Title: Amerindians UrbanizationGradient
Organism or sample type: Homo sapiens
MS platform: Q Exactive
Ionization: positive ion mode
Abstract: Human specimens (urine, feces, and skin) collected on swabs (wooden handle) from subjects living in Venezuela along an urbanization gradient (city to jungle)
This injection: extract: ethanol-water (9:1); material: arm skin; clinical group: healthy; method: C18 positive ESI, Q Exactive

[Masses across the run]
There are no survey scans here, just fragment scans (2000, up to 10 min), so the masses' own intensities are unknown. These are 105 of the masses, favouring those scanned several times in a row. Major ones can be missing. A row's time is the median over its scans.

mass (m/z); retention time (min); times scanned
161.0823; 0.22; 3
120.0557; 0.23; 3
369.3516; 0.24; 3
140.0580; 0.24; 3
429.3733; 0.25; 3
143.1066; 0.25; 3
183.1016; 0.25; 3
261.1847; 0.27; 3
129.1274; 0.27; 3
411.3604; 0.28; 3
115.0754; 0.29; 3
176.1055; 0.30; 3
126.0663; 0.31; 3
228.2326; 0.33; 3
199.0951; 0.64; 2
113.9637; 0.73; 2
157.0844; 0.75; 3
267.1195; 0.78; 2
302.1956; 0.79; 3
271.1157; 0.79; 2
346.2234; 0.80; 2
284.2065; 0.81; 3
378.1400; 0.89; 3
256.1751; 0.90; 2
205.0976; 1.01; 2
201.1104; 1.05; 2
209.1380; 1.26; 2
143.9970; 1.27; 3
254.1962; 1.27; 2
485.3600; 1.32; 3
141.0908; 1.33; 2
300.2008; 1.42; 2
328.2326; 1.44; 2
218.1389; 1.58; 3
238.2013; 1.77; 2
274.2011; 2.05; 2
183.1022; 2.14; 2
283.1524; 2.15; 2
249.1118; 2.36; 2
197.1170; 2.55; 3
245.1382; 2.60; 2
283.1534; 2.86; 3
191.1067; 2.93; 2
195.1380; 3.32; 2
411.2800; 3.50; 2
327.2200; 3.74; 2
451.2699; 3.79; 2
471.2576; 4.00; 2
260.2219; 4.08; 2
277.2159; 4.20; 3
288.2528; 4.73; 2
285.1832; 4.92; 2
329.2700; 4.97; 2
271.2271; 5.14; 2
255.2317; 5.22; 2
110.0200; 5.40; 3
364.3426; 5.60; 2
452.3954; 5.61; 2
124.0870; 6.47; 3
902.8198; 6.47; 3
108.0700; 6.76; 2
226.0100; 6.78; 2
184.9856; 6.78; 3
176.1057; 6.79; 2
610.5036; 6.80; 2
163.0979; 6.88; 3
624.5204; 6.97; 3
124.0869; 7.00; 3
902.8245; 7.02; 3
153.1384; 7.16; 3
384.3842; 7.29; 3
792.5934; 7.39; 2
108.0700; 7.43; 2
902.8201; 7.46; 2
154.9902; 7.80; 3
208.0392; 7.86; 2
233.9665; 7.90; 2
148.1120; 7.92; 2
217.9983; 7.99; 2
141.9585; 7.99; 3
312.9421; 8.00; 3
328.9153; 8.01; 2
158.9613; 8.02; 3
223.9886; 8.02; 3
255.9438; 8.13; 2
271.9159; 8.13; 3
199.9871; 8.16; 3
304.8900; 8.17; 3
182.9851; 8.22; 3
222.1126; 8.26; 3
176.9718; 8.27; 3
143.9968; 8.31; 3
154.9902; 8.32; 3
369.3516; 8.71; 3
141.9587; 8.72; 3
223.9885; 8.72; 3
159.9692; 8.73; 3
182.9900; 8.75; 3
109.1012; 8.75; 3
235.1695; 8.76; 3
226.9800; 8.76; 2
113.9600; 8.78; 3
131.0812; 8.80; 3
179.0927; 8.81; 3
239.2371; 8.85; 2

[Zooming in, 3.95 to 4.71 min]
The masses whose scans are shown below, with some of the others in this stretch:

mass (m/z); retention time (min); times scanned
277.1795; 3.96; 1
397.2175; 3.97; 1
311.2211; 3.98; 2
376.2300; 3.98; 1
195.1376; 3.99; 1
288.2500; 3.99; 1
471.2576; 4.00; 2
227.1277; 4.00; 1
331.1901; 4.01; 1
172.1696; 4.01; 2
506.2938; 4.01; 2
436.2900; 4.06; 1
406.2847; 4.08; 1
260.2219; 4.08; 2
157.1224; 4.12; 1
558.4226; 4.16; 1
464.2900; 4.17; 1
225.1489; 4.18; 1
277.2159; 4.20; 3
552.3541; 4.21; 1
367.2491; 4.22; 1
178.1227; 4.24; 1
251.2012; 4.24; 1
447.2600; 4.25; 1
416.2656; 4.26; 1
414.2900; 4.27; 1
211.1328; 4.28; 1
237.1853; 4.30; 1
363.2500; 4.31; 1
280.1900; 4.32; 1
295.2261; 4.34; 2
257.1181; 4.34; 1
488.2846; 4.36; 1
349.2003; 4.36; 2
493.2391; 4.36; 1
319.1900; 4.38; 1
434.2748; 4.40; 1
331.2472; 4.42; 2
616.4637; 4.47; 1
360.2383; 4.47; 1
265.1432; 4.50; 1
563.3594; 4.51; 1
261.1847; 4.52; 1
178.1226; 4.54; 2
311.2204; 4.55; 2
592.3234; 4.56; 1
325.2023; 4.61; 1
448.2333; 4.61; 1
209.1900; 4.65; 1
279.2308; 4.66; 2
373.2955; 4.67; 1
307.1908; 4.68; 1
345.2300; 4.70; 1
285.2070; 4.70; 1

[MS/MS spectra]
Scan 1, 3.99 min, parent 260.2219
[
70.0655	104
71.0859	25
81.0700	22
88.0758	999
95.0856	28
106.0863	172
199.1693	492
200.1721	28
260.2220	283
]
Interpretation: C14H30NO3+; most likely C14H29NO3 as [M+H]+. No structure assigned. Class: Fatty Acyls.
Assigned peaks:
  70.0655 C4H8N+
  88.0758 C4H10NO+
  106.0863 C4H12NO2+
  199.1693 C12H23O2+ (loss of C2H7NO)
  260.2220 C14H30NO3+ precursor

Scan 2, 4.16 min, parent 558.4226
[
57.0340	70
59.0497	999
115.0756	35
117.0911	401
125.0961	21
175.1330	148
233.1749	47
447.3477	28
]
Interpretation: [M+NH4]+ of C27H56O10, probably PPG (9), CC(O)COC(C)COC(C)COC(C)COC(C)COC(C)COC(C)COC(C)COC(C)CO. Class: Organooxygen compounds.
Candidates for C27H56O10 [M+NH4]+, with the chance of each:
  PPG (9), CC(O)COC(C)COC(C)COC(C)COC(C)COC(C)COC(C)COC(C)COC(C)CO 90%
  not listed 10%
Assigned peaks:
  57.0340 C3H5O+
  59.0497 C3H7O+
  117.0911 C6H13O2+
  175.1330 C9H19O3+
  233.1749 C12H25O4+

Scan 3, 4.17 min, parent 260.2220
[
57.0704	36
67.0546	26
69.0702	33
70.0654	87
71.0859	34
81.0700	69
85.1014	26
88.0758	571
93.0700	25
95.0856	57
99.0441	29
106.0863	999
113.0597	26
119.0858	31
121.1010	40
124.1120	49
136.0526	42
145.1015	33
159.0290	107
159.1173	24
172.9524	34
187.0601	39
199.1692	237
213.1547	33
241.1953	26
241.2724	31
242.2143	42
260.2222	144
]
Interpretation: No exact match. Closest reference: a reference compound, O=C(CCCCCCCCCO)N(CCO)CCO ([M+H]+ 276.2169), shifted by -15.9949 (-O). (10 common, 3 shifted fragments) Likely C14H29NO3, observed as [M+H]+. The formula is firmer than the structure.
Assigned peaks:
  67.0546 C5H7+
  69.0702 C5H9+
  70.0654 C4H8N+
  71.0859 C5H11+
  81.0700 C6H9+
  88.0758 C4H10NO+
  93.0700 C7H9+
  95.0856 C7H11+
  106.0863 C4H12NO2+
  199.1692 C12H23O2+ (loss of C2H7NO)
  260.2222 C14H30NO3+ precursor

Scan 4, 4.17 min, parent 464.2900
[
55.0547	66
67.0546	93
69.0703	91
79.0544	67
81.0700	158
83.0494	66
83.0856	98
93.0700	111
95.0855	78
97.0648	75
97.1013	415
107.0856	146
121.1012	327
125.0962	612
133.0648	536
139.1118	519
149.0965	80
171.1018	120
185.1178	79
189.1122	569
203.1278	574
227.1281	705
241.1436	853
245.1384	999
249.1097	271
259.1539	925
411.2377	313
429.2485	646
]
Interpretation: Small ions: 149.0965 C10H13O+, 107.0856 C8H11+, 97.1013 C7H13+, 95.0855 C7H11+, 93.0700 C7H9+, 83.0856 C6H11+, 83.0494 C5H7O+, 81.0700 C6H9+, 79.0544 C6H7+, 69.0703 C5H9+, 67.0546 C5H7+, 55.0547 C4H7+.

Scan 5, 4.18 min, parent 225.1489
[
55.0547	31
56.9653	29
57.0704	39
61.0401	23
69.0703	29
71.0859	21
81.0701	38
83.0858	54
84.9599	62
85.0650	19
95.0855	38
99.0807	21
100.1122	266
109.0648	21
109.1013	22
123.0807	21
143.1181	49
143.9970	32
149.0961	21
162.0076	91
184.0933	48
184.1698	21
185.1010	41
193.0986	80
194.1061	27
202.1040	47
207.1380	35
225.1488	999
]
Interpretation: Ion formula C13H21O3+; adduct and structure open. A better scan would help confirm this.

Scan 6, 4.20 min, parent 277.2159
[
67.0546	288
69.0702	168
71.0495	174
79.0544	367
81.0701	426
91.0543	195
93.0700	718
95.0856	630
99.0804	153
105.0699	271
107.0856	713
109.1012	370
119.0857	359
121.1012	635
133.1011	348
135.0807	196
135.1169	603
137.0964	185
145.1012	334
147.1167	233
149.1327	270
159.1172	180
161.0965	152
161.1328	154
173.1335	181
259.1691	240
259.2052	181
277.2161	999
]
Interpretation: Ion formula C18H29O2+; adduct and structure open.
Assigned peaks:
  67.0546 C5H7+
  69.0702 C5H9+
  71.0495 C4H7O+
  79.0544 C6H7+
  81.0701 C6H9+
  91.0543 C7H7+
  93.0700 C7H9+
  95.0856 C7H11+
  99.0804 C6H11O+
  105.0699 C8H9+
  107.0856 C8H11+
  109.1012 C8H13+
  119.0857 C9H11+
  133.1011 C10H13+
  135.0807 C9H11O+
  135.1169 C10H15+
  137.0964 C9H13O+
  145.1012 C11H13+
  147.1167 C11H15+
  149.1327 C11H17+
  159.1172 C12H15+
  161.0965 C11H13O+
  161.1328 C12H17+
  173.1335 C13H17+
  259.2052 C18H27O+ (loss of H2O)
  277.2161 C18H29O2+ precursor

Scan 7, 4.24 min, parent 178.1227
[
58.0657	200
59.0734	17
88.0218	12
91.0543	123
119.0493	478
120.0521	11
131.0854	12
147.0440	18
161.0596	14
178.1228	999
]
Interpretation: Ion formula C11H16NO+; adduct and structure open. Class: Benzene and substituted derivatives.
Candidates for C11H16NO [M]+, with the chance of each:
  (3-formylphenyl)methyl-trimethylazanium, C[N+](C)(C)Cc1cccc(C=O)c1 31%
  (2-formylphenyl)methyl-trimethylazanium, C[N+](C)(C)Cc1ccccc1C=O 27%
  trimethyl(phenacyl)azanium, C[N+](C)(C)CC(=O)c1ccccc1 16%
  (4-formylphenyl)methyl-trimethylazanium, C[N+](C)(C)Cc1ccc(C=O)cc1 4%
  not listed 22%
Assigned peaks:
  58.0657 C3H8N+
  91.0543 C7H7+ (loss of C4H9NO)
  119.0493 C8H7O+ (loss of C3H9N)
  178.1228 C11H16NO+ precursor

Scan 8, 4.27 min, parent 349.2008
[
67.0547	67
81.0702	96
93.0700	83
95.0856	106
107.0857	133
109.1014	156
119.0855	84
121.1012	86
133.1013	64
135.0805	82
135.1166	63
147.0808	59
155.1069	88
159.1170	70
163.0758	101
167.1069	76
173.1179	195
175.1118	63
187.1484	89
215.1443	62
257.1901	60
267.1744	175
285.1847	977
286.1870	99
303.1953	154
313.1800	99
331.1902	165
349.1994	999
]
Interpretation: Ion formula C20H29O5+; adduct and structure open. Possibly formed in the source.
Assigned peaks:
  67.0547 C5H7+
  81.0702 C6H9+
  93.0700 C7H9+
  95.0856 C7H11+
  107.0857 C8H11+
  109.1014 C8H13+
  119.0855 C9H11+
  133.1013 C10H13+
  135.0805 C9H11O+
  135.1166 C10H15+
  147.0808 C10H11O+
  155.1069 C9H15O2+
  159.1170 C12H15+
  163.0758 C10H11O2+
  167.1069 C10H15O2+
  173.1179 C9H17O3+
  175.1118 C12H15O+
  187.1484 C14H19+
  215.1443 C15H19O+
  257.1901 C18H25O+ (loss of C2H4O4)
  267.1744 C19H23O+
  285.1847 C19H25O2+ (loss of CH2O2 + H2O)
  303.1953 C19H27O3+ (loss of CH2O2)
  313.1800 C20H25O3+ (loss of 2 H2O)
  331.1902 C20H27O4+ (loss of H2O)
  349.1994 C20H29O5+ precursor

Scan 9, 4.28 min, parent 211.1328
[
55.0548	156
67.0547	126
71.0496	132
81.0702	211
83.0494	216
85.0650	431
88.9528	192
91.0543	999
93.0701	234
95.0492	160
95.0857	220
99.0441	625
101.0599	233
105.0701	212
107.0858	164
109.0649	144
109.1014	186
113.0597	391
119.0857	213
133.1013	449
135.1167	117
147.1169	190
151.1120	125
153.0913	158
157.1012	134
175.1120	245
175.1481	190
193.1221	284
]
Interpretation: Ion formula C12H19O3+; adduct and structure open.
Assigned peaks:
  55.0548 C4H7+
  67.0547 C5H7+
  71.0496 C4H7O+
  81.0702 C6H9+
  83.0494 C5H7O+
  85.0650 C5H9O+
  91.0543 C7H7+
  93.0701 C7H9+
  95.0492 C6H7O+
  95.0857 C7H11+
  99.0441 C5H7O2+
  101.0599 C5H9O2+
  105.0701 C8H9+
  107.0858 C8H11+
  109.0649 C7H9O+
  109.1014 C8H13+
  113.0597 C6H9O2+ (loss of C6H10O)
  119.0857 C9H11+ (loss of C3H8O3)
  133.1013 C10H13+ (loss of C2H6O3)
  135.1167 C10H15+ (loss of C2H4O3)
  147.1169 C11H15+ (loss of CH2O2 + H2O)
  151.1120 C10H15O+ (loss of C2H4O2)
  153.0913 C9H13O2+ (loss of C3H6O)
  157.1012 C12H13+ (loss of 3 H2O)
  175.1120 C12H15O+ (loss of 2 H2O)
  193.1221 C12H17O2+ (loss of H2O)

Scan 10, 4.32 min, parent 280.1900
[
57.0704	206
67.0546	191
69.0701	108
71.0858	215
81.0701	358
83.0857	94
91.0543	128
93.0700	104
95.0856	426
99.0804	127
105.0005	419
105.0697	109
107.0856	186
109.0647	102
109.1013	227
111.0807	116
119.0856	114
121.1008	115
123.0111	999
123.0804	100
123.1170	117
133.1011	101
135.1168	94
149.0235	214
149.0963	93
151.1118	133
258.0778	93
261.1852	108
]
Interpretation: Small ions: 135.1168 C10H15+, 133.1011 C10H13+, 123.1170 C9H15+, 119.0856 C9H11+, 111.0807 C7H11O+, 109.1013 C8H13+, 107.0856 C8H11+, 105.0697 C8H9+, 95.0856 C7H11+, 93.0700 C7H9+, 91.0543 C7H7+, 83.0857 C6H11+, 81.0701 C6H9+, 71.0858 C5H11+, 69.0701 C5H9+, 67.0546 C5H7+, 57.0704 C4H9+.

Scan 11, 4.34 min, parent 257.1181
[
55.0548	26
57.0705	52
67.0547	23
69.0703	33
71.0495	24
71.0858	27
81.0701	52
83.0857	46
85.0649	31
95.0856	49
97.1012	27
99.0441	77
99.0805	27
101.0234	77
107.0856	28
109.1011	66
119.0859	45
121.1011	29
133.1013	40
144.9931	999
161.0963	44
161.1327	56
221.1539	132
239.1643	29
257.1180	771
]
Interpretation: Tentative composition C11H22NaO3S+.
Assigned peaks:
  57.0705 C4H9+
  81.0701 C6H9+
  83.0857 C6H11+
  95.0856 C7H11+
  99.0441 C5H7O2+
  101.0234 C4H5O3+
  109.1011 C8H13+
  119.0859 C9H11+
  144.9931 C3H6NaO3S+
  257.1180 C11H22NaO3S+ precursor

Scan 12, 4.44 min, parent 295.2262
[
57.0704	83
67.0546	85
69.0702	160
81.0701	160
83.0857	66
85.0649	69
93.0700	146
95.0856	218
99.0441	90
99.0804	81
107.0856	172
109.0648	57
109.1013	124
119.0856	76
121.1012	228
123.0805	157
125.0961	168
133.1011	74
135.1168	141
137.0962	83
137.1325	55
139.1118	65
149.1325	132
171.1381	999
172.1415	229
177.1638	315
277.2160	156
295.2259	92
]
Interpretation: Ion formula C18H31O3+; adduct and structure open.
Assigned peaks:
  57.0704 C4H9+
  67.0546 C5H7+
  69.0702 C5H9+
  81.0701 C6H9+
  83.0857 C6H11+
  85.0649 C5H9O+
  93.0700 C7H9+
  95.0856 C7H11+
  99.0441 C5H7O2+
  99.0804 C6H11O+
  107.0856 C8H11+
  109.0648 C7H9O+
  109.1013 C8H13+
  119.0856 C9H11+
  123.0805 C8H11O+
  125.0961 C8H13O+
  133.1011 C10H13+
  135.1168 C10H15+
  137.0962 C9H13O+
  137.1325 C10H17+
  139.1118 C9H15O+
  149.1325 C11H17+
  171.1381 C10H19O2+
  177.1638 C13H21+
  277.2160 C18H29O2+ (loss of H2O)
  295.2259 C18H31O3+ precursor

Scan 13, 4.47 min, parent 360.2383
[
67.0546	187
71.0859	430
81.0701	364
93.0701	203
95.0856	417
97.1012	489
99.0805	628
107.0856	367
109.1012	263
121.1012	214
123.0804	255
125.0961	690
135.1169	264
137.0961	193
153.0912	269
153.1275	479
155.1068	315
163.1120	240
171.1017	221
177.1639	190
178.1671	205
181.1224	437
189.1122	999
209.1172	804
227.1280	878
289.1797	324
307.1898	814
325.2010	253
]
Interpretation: C18H34NO6+; most likely C18H30O6 as [M+NH4]+. No structure assigned.
Assigned peaks:
  67.0546 C5H7+
  71.0859 C5H11+
  81.0701 C6H9+
  93.0701 C7H9+
  95.0856 C7H11+
  97.1012 C7H13+
  99.0805 C6H11O+
  107.0856 C8H11+
  109.1012 C8H13+
  123.0804 C8H11O+
  125.0961 C8H13O+
  135.1169 C10H15+
  137.0961 C9H13O+
  153.0912 C9H13O2+
  153.1275 C10H17O+
  155.1068 C9H15O2+
  163.1120 C11H15O+
  171.1017 C9H15O3+
  177.1639 C13H21+
  181.1224 C11H17O2+
  189.1122 C9H17O4+
  227.1280 C12H19O4+
  289.1797 C18H25O3+
  307.1898 C18H27O4+ (loss of 2 H2O + NH3)
  325.2010 C18H29O5+ (loss of H2O + NH3)

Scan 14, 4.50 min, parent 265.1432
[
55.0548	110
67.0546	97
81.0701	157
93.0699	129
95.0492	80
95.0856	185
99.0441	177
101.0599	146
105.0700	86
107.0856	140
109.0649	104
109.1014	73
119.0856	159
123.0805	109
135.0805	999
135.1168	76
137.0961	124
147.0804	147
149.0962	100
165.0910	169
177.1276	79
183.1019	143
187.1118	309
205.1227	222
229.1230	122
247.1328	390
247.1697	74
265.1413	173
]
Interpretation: Ion formula C15H21O4+; adduct and structure open.
Assigned peaks:
  55.0548 C4H7+
  67.0546 C5H7+
  81.0701 C6H9+
  93.0699 C7H9+
  95.0492 C6H7O+
  95.0856 C7H11+
  99.0441 C5H7O2+
  101.0599 C5H9O2+
  105.0700 C8H9+
  107.0856 C8H11+
  109.0649 C7H9O+
  109.1014 C8H13+
  119.0856 C9H11+
  123.0805 C8H11O+
  135.0805 C9H11O+
  135.1168 C10H15+
  137.0961 C9H13O+
  147.0804 C10H11O+
  149.0962 C10H13O+
  165.0910 C10H13O2+
  177.1276 C12H17O+ (loss of C3H4O3)
  183.1019 C10H15O3+ (loss of C5H6O)
  187.1118 C13H15O+ (loss of C2H6O3)
  205.1227 C13H17O2+ (loss of C2H4O2)
  229.1230 C15H17O2+ (loss of 2 H2O)
  247.1328 C15H19O3+ (loss of H2O)
  265.1413 C15H21O4+ precursor

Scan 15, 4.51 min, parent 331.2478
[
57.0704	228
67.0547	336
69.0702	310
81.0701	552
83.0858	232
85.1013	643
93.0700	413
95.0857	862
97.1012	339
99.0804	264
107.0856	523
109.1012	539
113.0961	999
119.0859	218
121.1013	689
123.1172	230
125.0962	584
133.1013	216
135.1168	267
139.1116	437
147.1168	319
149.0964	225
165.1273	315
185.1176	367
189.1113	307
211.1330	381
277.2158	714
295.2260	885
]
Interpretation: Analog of FA 18:1;O2; mass difference +15.9949, +O. 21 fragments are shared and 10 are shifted. So [M+H]+ of C18H34O5. The link is tentative.
Assigned peaks:
  57.0704 C4H9+
  67.0547 C5H7+
  69.0702 C5H9+
  81.0701 C6H9+
  83.0858 C6H11+
  85.1013 C6H13+
  93.0700 C7H9+
  95.0857 C7H11+
  97.1012 C7H13+
  99.0804 C6H11O+
  107.0856 C8H11+
  109.1012 C8H13+
  113.0961 C7H13O+
  119.0859 C9H11+
  123.1172 C9H15+
  125.0962 C8H13O+
  133.1013 C10H13+
  135.1168 C10H15+
  139.1116 C9H15O+
  147.1168 C11H15+
  149.0964 C10H13O+
  165.1273 C11H17O+
  277.2158 C18H29O2+ (loss of 3 H2O)
  295.2260 C18H31O3+ (loss of 2 H2O)

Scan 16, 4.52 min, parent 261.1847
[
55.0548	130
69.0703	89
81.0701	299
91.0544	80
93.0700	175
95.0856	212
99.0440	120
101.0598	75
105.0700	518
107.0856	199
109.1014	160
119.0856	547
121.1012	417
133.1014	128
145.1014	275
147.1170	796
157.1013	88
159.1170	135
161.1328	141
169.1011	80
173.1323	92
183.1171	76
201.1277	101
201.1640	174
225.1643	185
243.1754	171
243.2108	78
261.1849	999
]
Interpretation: Ion formula C17H25O2+; adduct and structure open.
Assigned peaks:
  55.0548 C4H7+
  69.0703 C5H9+
  81.0701 C6H9+
  91.0544 C7H7+
  93.0700 C7H9+
  95.0856 C7H11+
  99.0440 C5H7O2+
  101.0598 C5H9O2+
  105.0700 C8H9+
  107.0856 C8H11+
  109.1014 C8H13+
  119.0856 C9H11+
  133.1014 C10H13+
  145.1014 C11H13+
  147.1170 C11H15+
  157.1013 C12H13+
  159.1170 C12H15+
  161.1328 C12H17+
  173.1323 C13H17+ (loss of C4H8O2)
  183.1171 C14H15+
  201.1277 C14H17O+ (loss of C3H8O)
  201.1640 C15H21+ (loss of C2H4O2)
  225.1643 C17H21+ (loss of 2 H2O)
  243.1754 C17H23O+ (loss of H2O)
  261.1849 C17H25O2+ precursor

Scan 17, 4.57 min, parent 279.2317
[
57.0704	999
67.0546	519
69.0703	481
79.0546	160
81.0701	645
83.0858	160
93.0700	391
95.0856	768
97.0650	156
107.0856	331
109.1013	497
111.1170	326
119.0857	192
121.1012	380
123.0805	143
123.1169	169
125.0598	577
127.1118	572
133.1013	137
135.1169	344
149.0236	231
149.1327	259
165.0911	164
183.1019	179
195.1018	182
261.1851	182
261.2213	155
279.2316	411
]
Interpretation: Ion formula C18H31O2+; adduct and structure open.
Assigned peaks:
  57.0704 C4H9+
  67.0546 C5H7+
  69.0703 C5H9+
  79.0546 C6H7+
  81.0701 C6H9+
  83.0858 C6H11+
  93.0700 C7H9+
  95.0856 C7H11+
  97.0650 C6H9O+
  107.0856 C8H11+
  109.1013 C8H13+
  111.1170 C8H15+
  119.0857 C9H11+
  123.0805 C8H11O+
  123.1169 C9H15+
  125.0598 C7H9O2+
  127.1118 C8H15O+
  133.1013 C10H13+
  135.1169 C10H15+
  149.1327 C11H17+
  165.0911 C10H13O2+
  261.2213 C18H29O+ (loss of H2O)
  279.2316 C18H31O2+ precursor

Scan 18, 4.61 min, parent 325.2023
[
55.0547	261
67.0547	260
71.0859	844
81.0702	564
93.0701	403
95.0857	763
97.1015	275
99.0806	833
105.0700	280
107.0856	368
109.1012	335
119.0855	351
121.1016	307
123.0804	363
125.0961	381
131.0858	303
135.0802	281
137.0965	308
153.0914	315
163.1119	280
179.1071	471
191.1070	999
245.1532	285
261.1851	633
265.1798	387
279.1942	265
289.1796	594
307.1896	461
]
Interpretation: Ion formula C18H29O5+; adduct and structure open.
Assigned peaks:
  55.0547 C4H7+
  67.0547 C5H7+
  71.0859 C5H11+
  81.0702 C6H9+
  93.0701 C7H9+
  95.0857 C7H11+
  97.1015 C7H13+
  99.0806 C6H11O+
  105.0700 C8H9+
  107.0856 C8H11+
  109.1012 C8H13+
  119.0855 C9H11+
  123.0804 C8H11O+
  125.0961 C8H13O+
  131.0858 C10H11+
  135.0802 C9H11O+
  137.0965 C9H13O+
  153.0914 C9H13O2+
  163.1119 C11H15O+
  179.1071 C11H15O2+
  191.1070 C12H15O2+
  245.1532 C16H21O2+
  261.1851 C17H25O2+ (loss of CH2O2 + H2O)
  265.1798 C16H25O3+ (loss of C2H4O2)
  279.1942 C17H27O3+ (loss of CH2O2)
  289.1796 C18H25O3+ (loss of 2 H2O)
  307.1896 C18H27O4+ (loss of H2O)

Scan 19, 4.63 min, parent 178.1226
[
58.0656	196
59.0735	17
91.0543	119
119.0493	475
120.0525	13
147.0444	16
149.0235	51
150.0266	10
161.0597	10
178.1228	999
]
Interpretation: Ion formula C11H16NO+; adduct and structure open. Class: Benzene and substituted derivatives.
Candidates for C11H16NO [M]+, with the chance of each:
  (3-formylphenyl)methyl-trimethylazanium, C[N+](C)(C)Cc1cccc(C=O)c1 30%
  (2-formylphenyl)methyl-trimethylazanium, C[N+](C)(C)Cc1ccccc1C=O 27%
  trimethyl(phenacyl)azanium, C[N+](C)(C)CC(=O)c1ccccc1 16%
  (4-formylphenyl)methyl-trimethylazanium, C[N+](C)(C)Cc1ccc(C=O)cc1 4%
  not listed 23%
Assigned peaks:
  58.0656 C3H8N+
  91.0543 C7H7+ (loss of C4H9NO)
  119.0493 C8H7O+ (loss of C3H9N)
  178.1228 C11H16NO+ precursor

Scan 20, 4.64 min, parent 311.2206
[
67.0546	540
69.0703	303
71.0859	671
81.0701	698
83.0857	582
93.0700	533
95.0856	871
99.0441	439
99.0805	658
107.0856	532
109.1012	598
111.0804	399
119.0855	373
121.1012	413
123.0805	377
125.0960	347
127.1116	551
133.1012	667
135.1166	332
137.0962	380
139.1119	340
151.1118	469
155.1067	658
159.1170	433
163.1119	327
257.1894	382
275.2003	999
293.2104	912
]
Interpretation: Ion formula C18H31O4+; adduct and structure open.
Assigned peaks:
  67.0546 C5H7+
  69.0703 C5H9+
  71.0859 C5H11+
  81.0701 C6H9+
  83.0857 C6H11+
  93.0700 C7H9+
  95.0856 C7H11+
  99.0441 C5H7O2+
  99.0805 C6H11O+
  107.0856 C8H11+
  109.1012 C8H13+
  111.0804 C7H11O+
  119.0855 C9H11+
  123.0805 C8H11O+
  125.0960 C8H13O+
  127.1116 C8H15O+
  133.1012 C10H13+
  135.1166 C10H15+
  137.0962 C9H13O+
  139.1119 C9H15O+
  151.1118 C10H15O+
  155.1067 C9H15O2+
  159.1170 C12H15+
  163.1119 C11H15O+
  257.1894 C18H25O+ (loss of 3 H2O)
  275.2003 C18H27O2+ (loss of 2 H2O)
  293.2104 C18H29O3+ (loss of H2O)

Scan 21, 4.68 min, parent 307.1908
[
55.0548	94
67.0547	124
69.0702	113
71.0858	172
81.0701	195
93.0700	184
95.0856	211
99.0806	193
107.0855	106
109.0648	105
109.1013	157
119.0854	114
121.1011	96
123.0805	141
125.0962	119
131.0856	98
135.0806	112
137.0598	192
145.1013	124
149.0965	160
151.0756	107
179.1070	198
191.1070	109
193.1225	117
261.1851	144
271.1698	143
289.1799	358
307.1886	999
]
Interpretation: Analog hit: FA 18:2;O3 | [M+H-2H2O]+ | delta +13.9793 | +O -H2. (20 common, 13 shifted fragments) Ion formula C18H27O4+. The scaffold is a hypothesis.
Assigned peaks:
  55.0548 C4H7+
  67.0547 C5H7+
  69.0702 C5H9+
  81.0701 C6H9+
  93.0700 C7H9+
  95.0856 C7H11+
  107.0855 C8H11+
  109.0648 C7H9O+
  109.1013 C8H13+
  119.0854 C9H11+
  123.0805 C8H11O+
  125.0962 C8H13O+
  131.0856 C10H11+
  135.0806 C9H11O+
  137.0598 C8H9O2+
  145.1013 C11H13+
  149.0965 C10H13O+
  151.0756 C9H11O2+
  261.1851 C17H25O2+ (loss of CH2O2)
  271.1698 C18H23O2+ (loss of 2 H2O)
  289.1799 C18H25O3+ (loss of H2O)
  307.1886 C18H27O4+ precursor

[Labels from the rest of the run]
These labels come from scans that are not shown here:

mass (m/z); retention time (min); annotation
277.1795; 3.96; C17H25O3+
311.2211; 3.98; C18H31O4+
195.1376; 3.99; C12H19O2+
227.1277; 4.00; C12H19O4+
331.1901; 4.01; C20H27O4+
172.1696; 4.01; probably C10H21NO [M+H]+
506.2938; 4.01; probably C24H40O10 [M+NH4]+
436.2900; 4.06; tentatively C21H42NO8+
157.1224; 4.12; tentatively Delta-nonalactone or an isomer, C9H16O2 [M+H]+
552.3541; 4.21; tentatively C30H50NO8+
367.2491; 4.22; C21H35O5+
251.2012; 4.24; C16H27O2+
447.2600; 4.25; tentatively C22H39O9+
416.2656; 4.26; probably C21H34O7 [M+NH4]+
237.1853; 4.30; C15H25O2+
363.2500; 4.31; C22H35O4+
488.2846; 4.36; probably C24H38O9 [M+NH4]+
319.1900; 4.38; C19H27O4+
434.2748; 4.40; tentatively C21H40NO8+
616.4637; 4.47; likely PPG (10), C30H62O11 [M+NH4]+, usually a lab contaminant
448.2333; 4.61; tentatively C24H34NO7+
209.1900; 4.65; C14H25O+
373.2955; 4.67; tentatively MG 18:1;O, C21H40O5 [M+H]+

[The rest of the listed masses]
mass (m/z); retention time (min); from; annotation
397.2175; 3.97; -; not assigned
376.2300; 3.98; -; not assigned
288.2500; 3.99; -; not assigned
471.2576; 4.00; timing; probably [M+H-H2O]+ of the molecule that gives 506.2938 (C24H40O10)
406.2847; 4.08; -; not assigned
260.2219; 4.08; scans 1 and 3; probably C14H29NO3 [M+H]+
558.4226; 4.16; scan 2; likely PPG (9), C27H56O10 [M+NH4]+, usually a lab contaminant
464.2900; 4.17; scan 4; not assigned
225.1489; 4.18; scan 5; probably C13H21O3+
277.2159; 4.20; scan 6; C18H29O2+
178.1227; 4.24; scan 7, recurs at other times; C11H16NO+ (perhaps background, or a peak's tail)
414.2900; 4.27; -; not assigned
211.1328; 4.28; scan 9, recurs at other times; C12H19O3+ (perhaps background, or a peak's tail)
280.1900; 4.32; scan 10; not assigned
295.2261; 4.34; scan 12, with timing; probably [M+H-2H2O]+ of the molecule that gives 331.2472 (C18H34O5)
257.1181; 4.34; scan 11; tentatively C11H22NaO3S+
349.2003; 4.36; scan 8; C20H29O5+
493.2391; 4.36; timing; probably [M+Na]+ of the molecule that gives 488.2846 (C24H38O9)
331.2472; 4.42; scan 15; probably C18H34O5 [M+H]+
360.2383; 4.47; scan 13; probably C18H30O6 [M+NH4]+
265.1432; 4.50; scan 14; C15H21O4+
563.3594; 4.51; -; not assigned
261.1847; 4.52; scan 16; C17H25O2+
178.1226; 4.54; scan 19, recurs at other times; C11H16NO+ (perhaps background, or a peak's tail)
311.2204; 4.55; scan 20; C18H31O4+
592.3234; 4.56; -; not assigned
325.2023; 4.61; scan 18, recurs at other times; C18H29O5+ (perhaps background, or a peak's tail)
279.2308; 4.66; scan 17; C18H31O2+
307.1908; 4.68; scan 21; C18H27O4+
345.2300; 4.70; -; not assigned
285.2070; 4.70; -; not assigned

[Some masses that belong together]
- At 4.01 min, 2 masses probably come from one molecule, C24H40O10: 506.2938 [M+NH4]+ and 471.2576 [M+H-H2O]+.
- At 4.36 min, 2 masses probably come from one molecule, C24H38O9: 488.2846 [M+NH4]+ and 493.2391 [M+Na]+.
- At 4.42 min, 2 masses probably come from one molecule, C18H34O5: 331.2472 [M+H]+ and 295.2261 [M+H-2H2O]+.